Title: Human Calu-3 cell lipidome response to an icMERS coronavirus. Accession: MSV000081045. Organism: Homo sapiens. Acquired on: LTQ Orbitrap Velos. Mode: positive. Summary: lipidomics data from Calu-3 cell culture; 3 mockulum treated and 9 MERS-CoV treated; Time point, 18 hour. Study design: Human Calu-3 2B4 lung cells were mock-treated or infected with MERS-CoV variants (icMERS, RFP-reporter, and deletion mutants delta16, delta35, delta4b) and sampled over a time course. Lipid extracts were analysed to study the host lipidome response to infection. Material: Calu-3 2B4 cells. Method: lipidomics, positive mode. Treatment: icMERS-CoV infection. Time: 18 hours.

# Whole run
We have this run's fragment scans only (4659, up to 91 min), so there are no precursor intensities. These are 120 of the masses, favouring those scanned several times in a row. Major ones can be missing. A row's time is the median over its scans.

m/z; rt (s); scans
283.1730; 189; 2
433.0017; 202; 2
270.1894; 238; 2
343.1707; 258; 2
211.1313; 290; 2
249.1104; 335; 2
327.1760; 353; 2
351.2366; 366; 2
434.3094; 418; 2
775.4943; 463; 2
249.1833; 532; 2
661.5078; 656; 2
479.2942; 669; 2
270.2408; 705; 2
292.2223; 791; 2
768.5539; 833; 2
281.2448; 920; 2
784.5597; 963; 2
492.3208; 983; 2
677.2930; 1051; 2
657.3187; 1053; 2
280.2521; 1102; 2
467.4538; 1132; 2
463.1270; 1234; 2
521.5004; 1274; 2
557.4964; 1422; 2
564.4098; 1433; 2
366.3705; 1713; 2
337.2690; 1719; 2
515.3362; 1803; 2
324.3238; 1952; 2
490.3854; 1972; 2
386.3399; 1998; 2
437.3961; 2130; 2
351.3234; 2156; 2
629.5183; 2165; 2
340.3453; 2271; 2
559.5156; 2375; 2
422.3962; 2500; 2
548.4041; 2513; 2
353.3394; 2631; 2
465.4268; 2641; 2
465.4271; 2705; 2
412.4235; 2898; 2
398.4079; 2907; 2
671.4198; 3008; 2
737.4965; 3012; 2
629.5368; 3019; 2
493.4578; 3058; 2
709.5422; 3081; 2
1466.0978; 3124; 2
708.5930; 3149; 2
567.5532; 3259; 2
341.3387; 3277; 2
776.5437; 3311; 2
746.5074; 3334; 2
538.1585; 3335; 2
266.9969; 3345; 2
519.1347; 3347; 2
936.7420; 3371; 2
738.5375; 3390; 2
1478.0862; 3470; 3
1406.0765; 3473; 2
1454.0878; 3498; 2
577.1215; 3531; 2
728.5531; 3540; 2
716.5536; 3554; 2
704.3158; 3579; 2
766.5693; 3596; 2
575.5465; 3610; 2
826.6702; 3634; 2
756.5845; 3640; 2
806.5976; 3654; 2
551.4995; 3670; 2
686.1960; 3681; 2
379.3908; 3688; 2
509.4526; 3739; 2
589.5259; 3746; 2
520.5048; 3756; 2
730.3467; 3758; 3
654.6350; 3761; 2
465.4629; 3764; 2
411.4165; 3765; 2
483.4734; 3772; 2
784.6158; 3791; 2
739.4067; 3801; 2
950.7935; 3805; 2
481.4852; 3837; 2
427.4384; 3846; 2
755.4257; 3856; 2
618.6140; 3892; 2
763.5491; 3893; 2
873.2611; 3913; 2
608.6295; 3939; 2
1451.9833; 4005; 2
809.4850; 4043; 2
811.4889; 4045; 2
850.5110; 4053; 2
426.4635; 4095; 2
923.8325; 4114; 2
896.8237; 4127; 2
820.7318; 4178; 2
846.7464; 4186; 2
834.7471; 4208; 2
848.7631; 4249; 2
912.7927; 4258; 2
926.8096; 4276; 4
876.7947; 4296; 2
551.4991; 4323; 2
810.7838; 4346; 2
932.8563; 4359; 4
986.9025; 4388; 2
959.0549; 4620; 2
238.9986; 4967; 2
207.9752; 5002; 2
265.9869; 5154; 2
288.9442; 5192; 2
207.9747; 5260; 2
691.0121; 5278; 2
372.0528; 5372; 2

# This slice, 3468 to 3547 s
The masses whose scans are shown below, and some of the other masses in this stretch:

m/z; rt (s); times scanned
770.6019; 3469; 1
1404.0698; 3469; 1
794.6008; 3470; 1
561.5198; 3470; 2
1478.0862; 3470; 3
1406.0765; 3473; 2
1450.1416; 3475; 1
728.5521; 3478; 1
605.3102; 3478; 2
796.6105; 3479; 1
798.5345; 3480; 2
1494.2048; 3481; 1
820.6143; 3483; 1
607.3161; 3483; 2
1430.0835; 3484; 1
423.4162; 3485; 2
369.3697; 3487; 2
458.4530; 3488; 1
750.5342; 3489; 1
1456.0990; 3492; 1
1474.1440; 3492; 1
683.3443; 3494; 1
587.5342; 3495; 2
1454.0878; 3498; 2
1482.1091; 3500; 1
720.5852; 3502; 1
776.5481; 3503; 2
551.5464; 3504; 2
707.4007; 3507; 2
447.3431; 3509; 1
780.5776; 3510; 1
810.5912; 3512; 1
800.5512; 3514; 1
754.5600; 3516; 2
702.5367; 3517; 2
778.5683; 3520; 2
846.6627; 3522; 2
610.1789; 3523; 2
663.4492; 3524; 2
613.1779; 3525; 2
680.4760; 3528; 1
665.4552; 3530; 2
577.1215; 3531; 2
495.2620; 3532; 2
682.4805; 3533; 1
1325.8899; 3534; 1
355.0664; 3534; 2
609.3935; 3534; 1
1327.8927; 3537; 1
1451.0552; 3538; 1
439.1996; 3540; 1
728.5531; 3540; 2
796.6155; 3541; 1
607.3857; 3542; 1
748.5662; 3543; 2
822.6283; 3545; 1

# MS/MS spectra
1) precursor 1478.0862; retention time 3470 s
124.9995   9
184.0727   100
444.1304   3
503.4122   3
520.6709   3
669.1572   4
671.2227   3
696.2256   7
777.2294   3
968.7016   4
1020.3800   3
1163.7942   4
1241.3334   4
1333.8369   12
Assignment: Likely the lipid PE O-36:3 (C41H78NO7P, [2M+Na]+). This ion alone may not settle the call. Confidence 0.87.

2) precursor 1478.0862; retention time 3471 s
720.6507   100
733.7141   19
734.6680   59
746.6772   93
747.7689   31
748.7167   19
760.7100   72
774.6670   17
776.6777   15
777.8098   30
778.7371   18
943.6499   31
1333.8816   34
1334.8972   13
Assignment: Tentative composition C82H156N2NaO14P2+. This ion alone may not settle the call. Much of the strong signal is not assigned to this ion.

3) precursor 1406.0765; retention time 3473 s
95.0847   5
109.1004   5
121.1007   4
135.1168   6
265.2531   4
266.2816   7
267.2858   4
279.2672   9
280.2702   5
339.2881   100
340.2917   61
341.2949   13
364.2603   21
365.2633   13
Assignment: By mass alone: 135.1168 C10H15+, 95.0847 C7H11+.

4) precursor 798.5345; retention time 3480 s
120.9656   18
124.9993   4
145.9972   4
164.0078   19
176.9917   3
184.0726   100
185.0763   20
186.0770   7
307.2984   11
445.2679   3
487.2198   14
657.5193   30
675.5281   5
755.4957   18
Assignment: Tentative composition C45H78NNaO7P+. Confidence 0.85. Likely class: Glycerophospholipids.
Peak formulas, by exact mass: 755.4957 C43H73NaO7P+ (C2H5N lost); 657.5193 C43H70NaO3+ (C2H8NO4P lost); 487.2198 C25H37NaO6P+; 307.2984 C21H39O+; 164.0078 C2H8NNaO4P+

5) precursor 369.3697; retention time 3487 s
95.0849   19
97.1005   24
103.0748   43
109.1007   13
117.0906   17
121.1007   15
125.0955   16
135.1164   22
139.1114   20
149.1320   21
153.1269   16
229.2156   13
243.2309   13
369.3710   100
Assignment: Tentative composition C24H49O2+. Confidence 0.89. Likely class: Fatty Acyls.
Peak formulas, by exact mass: 369.3710 C24H49O2+ precursor; 243.2309 C15H31O2+ (C9H18 lost); 229.2156 C14H29O2+ (C10H20 lost); 153.1269 C10H17O+; 149.1320 C11H17+; 139.1114 C9H15O+; 135.1164 C10H15+; 125.0955 C8H13O+; 121.1007 C9H13+; 117.0906 C6H13O2+; 109.1007 C8H13+; 103.0748 C5H11O2+; 97.1005 C7H13+; 95.0849 C7H11+

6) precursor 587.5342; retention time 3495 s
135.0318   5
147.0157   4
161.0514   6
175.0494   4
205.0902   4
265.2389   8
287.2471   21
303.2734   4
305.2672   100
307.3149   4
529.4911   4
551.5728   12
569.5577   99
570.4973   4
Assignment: Tentative composition C39H71O3+. A better scan would help confirm this. Much of the strong signal is not assigned to this ion.

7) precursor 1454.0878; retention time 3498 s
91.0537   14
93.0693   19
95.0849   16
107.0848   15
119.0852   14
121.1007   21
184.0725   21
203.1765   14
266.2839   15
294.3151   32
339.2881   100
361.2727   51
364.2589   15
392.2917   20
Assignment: Tentative composition C80H156N2NaO14P2+.
Peak formulas, by exact mass: 294.3151 C20H40N+; 266.2839 C18H36N+; 121.1007 C9H13+; 119.0852 C9H11+; 107.0848 C8H11+; 95.0849 C7H11+; 93.0693 C7H9+; 91.0537 C7H7+

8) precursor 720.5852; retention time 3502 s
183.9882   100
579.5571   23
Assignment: Tentative composition C40H83NO7P+. This ion alone may not settle the call.

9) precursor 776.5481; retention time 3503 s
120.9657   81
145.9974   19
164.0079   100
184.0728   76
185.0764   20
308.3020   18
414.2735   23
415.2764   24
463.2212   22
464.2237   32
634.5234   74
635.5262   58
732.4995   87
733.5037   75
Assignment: Tentative composition C43H80NNaO7P+. This ion alone may not settle the call.

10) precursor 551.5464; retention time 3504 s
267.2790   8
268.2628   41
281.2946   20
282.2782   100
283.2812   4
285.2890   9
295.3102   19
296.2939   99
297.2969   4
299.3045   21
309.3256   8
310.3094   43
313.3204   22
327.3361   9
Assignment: [M+H]+ of C35H70N2O2; a weak lead is N-[2-(hexadecanoylamino)ethyl]heptadecanamide, CCCCCCCCCCCCCCCCC(=O)NCCNC(=O)CCCCCCCCCCCCCCC or something close to it. Confidence 0.57. Likely class: Fatty Acyls.
Peak formulas, by exact mass: 327.3361 C20H43N2O+; 313.3204 C19H41N2O+; 310.3094 C20H40NO+; 309.3256 C20H41N2+; 299.3045 C18H39N2O+; 296.2939 C19H38NO+; 295.3102 C19H39N2+; 285.2890 C17H37N2O+; 282.2782 C18H36NO+; 281.2946 C18H37N2+; 268.2628 C17H34NO+; 267.2790 C17H35N2+

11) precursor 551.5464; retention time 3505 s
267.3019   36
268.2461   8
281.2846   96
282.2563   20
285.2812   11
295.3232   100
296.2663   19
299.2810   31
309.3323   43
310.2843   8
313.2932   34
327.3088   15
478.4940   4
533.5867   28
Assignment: The ion is C35H71N2O2+. A better scan would help confirm this.

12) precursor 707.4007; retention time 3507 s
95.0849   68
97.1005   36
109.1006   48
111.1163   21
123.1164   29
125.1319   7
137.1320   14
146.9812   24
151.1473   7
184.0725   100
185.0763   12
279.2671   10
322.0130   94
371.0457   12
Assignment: By mass alone: 151.1473 C11H19+, 137.1320 C10H17+, 125.1319 C9H17+, 123.1164 C9H15+, 111.1163 C8H15+, 109.1006 C8H13+, 97.1005 C7H13+, 95.0849 C7H11+.

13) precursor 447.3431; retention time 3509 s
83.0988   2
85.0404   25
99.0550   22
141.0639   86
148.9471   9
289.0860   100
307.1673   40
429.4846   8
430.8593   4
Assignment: Tentative composition C28H47O4+. A better scan would help confirm this. Much of the strong signal is not assigned to this ion.

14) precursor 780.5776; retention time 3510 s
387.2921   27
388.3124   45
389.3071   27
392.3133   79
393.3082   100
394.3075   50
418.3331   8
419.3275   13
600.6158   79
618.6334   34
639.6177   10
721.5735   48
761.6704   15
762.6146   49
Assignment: Tentative composition C45H81NO7P+. What was isolated is the M+2 isotope of that ion. Confidence 0.61.

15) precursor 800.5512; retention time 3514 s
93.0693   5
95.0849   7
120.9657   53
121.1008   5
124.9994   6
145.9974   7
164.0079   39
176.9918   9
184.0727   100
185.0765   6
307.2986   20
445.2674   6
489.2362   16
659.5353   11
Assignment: Tentative composition C45H80NNaO7P+. Confidence 0.74. Likely class: Glycerophospholipids.
Peak formulas, by exact mass: 489.2362 C25H39NaO6P+; 445.2674 C21H43NaO6P+; 307.2986 C21H39O+; 176.9918 C3H7NaO5P+; 164.0079 C2H8NNaO4P+; 145.9974 C2H6NNaO3P+; 121.1008 C9H13+; 95.0849 C7H11+; 93.0693 C7H9+

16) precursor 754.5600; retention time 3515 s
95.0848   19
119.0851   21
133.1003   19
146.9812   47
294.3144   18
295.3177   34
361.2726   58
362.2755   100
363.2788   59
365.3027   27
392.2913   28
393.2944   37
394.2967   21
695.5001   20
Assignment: By mass alone: 133.1003 C10H13+, 119.0851 C9H11+, 95.0848 C7H11+.

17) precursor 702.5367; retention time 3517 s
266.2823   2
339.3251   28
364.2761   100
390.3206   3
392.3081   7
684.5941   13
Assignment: The ion is C39H77NO7P+. Confidence 0.94. Likely class: Glycerophospholipids. A better scan would help confirm this.
Peak formulas, by exact mass: 339.3251 C22H43O2+

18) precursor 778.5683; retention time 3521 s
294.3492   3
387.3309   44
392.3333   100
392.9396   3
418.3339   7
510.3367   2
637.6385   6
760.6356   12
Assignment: The ion is C45H81NO7P+. A better scan would help confirm this.

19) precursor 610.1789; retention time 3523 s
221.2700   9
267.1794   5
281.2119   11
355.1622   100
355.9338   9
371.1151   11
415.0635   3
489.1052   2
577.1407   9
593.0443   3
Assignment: Likely siloxane background ion. A better scan would help confirm this. Confidence 0.93.

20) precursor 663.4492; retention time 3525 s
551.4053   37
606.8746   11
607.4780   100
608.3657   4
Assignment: The ion is C42H64O4P+. A better scan would help confirm this.

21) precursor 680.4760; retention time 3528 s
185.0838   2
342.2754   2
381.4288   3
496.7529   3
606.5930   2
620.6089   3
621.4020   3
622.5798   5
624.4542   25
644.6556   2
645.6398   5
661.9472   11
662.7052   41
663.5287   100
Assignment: Tentative composition C42H67NO4P+. This ion alone may not settle the call. Much of the strong signal is not assigned to this ion.

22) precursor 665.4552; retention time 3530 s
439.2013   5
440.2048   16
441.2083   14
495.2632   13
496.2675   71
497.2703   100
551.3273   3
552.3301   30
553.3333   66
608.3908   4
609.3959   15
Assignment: Tentative composition C42H64O4P+. What was isolated is the M+2 isotope of that ion.

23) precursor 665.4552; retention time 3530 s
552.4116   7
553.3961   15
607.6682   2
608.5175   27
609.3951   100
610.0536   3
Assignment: Tentative composition C42H64O4P+. What was isolated is the M+2 isotope of that ion.

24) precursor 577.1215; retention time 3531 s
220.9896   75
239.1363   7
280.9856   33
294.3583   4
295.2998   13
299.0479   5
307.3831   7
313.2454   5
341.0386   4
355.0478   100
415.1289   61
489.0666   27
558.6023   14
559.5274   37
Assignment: Likely siloxane background ion. A better scan would help confirm this. Confidence 0.93.

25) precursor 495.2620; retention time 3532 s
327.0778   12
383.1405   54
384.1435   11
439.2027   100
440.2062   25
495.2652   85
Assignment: Tentatively tris(4-tert-butylphenyl) phosphate, CC(C)(C)c1ccc(OP(=O)(Oc2ccc(C(C)(C)C)cc2)Oc2ccc(C(C)(C)C)cc2)cc1 (C30H39O4P, [M+H]+). Confidence 0.54. Likely class: Organic phosphoric acids and derivatives.
Peak formulas, by exact mass: 495.2652 C30H40O4P+ precursor; 439.2027 C26H32O4P+ (C4H8 lost); 383.1405 C22H24O4P+ (C8H16 lost); 327.0778 C18H16O4P+ (C12H24 lost)
Ranked candidates for C30H39O4P [M+H]+: tris(4-tert-butylphenyl) phosphate, CC(C)(C)c1ccc(OP(=O)(Oc2ccc(C(C)(C)C)cc2)Oc2ccc(C(C)(C)C)cc2)cc1 54%; Tris(tert-butylphenyl) phosphate, CC(C)(C)c1ccccc1OP(=O)(Oc1ccccc1C(C)(C)C)Oc1ccccc1C(C)(C)C 9%; tris[4-(2-methylpropyl)phenyl] phosphate, CC(C)Cc1ccc(OP(=O)(Oc2ccc(CC(C)C)cc2)Oc2ccc(CC(C)C)cc2)cc1 6%; something else 31%

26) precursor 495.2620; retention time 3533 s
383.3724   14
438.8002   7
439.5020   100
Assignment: The ion is C30H40O4P+. A better scan would help confirm this. Much of the strong signal is not assigned to this ion.

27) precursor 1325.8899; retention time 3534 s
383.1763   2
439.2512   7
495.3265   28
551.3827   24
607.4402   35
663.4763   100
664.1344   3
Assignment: Tentative composition C84H127O8P2+. This ion alone may not settle the call. Much of the strong signal is not assigned to this ion.

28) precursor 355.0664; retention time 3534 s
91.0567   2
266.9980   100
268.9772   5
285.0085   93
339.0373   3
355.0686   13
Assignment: Likely siloxane background ion. Confidence 0.95.

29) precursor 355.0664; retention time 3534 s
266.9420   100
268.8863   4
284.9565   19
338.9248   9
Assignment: Likely inorganic or metal-containing ion. Confidence 0.80.

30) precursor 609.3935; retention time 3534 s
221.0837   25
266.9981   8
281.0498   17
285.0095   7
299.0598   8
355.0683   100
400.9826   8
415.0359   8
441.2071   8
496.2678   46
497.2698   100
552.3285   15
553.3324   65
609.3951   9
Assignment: Neutral losses: C4H8 to 553.3324.

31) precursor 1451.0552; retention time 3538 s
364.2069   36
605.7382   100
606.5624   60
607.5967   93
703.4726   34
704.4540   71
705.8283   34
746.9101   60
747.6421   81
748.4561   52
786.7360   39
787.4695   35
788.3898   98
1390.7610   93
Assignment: Tentative composition C79H154NO17P2+. A better scan would help confirm this. Much of the strong signal is not assigned to this ion.

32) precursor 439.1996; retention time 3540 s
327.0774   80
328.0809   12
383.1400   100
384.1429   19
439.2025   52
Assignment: Tentative composition C26H32O4P+. Possibly formed in the source. Confidence 0.78.
Peak formulas, by exact mass: 439.2025 C26H32O4P+ precursor; 383.1400 C22H24O4P+ (C4H8 lost); 327.0774 C18H16O4P+ (C8H16 lost)

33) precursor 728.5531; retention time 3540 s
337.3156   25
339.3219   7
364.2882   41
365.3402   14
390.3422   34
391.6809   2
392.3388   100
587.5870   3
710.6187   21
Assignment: The ion is C41H79NO7P+. Confidence 0.95. Likely class: Glycerophospholipids. A better scan would help confirm this.
Peak formulas, by exact mass: 365.3402 C24H45O2+

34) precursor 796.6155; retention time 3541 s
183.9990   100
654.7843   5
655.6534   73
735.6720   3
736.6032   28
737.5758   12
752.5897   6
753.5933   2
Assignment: Tentative composition C46H87NO7P+. A better scan would help confirm this.

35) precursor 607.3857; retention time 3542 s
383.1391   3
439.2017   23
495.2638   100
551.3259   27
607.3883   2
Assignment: Ion C38H56O4P+, likely [M+H]+ of C38H55O4P; structure open. Confidence 0.88. Likely class: Organic phosphoric acids and derivatives.
Peak formulas, by exact mass: 607.3883 C38H56O4P+ precursor; 551.3259 C34H48O4P+ (C4H8 lost); 495.2638 C30H40O4P+ (C8H16 lost); 439.2017 C26H32O4P+ (C12H24 lost)
Ranked candidates for C38H55O4P [M+H]+: CC(C)(C)c1ccc(OP(=O)(Oc2ccc(C(C)(C)C)cc2C(C)(C)C)Oc2ccc(C(C)(C)C)cc2C(C)(C)C)cc1 (in silico) 16%; (2-tert-butylphenyl) bis(2,4-ditert-butylphenyl) phosphate, CC(C)(C)c1ccc(OP(=O)(Oc2ccccc2C(C)(C)C)Oc2ccc(C(C)(C)C)cc2C(C)(C)C)c(C(C)(C)C)c1 4%; something else 80%

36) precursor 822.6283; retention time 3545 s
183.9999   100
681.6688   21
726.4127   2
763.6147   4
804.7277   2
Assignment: A weak lead: PC O-40:5, C48H88NO7P, [M+H]+. A better scan would help confirm this. Confidence 0.56.
Peak formulas, by exact mass: 183.9999 C3H7NO6P+

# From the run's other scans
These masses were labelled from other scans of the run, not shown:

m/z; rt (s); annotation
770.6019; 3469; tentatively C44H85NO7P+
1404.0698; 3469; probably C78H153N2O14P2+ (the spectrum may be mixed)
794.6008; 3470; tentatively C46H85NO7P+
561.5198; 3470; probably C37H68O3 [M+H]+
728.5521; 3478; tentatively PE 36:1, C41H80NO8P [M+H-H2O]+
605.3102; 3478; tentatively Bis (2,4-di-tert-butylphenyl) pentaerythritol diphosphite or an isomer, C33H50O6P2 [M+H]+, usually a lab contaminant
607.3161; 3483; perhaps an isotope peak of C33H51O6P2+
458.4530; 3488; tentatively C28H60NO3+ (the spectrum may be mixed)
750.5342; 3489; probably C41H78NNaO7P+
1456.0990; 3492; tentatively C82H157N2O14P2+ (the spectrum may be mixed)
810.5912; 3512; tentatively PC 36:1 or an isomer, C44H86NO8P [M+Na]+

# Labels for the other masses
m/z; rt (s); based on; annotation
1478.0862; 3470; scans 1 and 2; likely PE O-36:3, C41H78NO7P [2M+Na]+
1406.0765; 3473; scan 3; unlabelled
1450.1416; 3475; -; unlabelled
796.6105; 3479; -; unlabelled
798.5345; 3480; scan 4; tentatively C45H78NNaO7P+
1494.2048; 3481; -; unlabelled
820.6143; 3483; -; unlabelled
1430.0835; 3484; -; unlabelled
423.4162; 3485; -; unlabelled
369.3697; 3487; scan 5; tentatively C24H49O2+
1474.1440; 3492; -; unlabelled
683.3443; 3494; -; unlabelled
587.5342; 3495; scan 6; tentatively C39H71O3+ (the spectrum may be mixed)
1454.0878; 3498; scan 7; tentatively C80H156N2NaO14P2+
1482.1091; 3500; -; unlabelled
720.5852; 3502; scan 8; tentatively C40H83NO7P+
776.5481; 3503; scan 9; tentatively C43H80NNaO7P+
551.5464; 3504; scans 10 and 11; tentatively N-[2-(hexadecanoylamino)ethyl]heptadecanamide or an isomer, C35H70N2O2 [M+H]+, usually a lab contaminant
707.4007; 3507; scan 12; unlabelled
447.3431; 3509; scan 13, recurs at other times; tentatively C28H47O4+ (the spectrum may be mixed) (perhaps background, or a peak's tail)
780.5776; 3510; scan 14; perhaps an isotope peak of C45H81NO7P+
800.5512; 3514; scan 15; tentatively C45H80NNaO7P+
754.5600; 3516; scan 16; unlabelled
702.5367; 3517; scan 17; probably C39H77NO7P+
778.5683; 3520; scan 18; probably C45H81NO7P+
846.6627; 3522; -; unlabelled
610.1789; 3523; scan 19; probably a siloxane background ion
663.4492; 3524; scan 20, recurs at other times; probably C42H64O4P+ (perhaps background, or a peak's tail)
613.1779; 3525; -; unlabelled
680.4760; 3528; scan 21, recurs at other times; tentatively C42H67NO4P+ (the spectrum may be mixed) (perhaps background, or a peak's tail)
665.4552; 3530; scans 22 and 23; perhaps an isotope peak of C42H64O4P+
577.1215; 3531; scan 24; probably a siloxane background ion
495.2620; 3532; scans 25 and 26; tentatively tris(4-tert-butylphenyl) phosphate, C30H39O4P [M+H]+, usually a lab contaminant
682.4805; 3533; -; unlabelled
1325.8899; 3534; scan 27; tentatively C84H127O8P2+ (the spectrum may be mixed)
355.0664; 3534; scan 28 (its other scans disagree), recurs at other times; probably a siloxane background ion (perhaps background, or a peak's tail)
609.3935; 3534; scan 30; unlabelled
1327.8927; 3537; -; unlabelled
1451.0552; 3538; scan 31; tentatively C79H154NO17P2+ (the spectrum may be mixed)
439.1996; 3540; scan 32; tentatively C26H32O4P+
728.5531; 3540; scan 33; probably C41H79NO7P+
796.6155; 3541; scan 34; tentatively C46H87NO7P+
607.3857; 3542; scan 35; probably C38H55O4P [M+H]+
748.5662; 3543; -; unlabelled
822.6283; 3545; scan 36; tentatively PC O-40:5, C48H88NO7P [M+H]+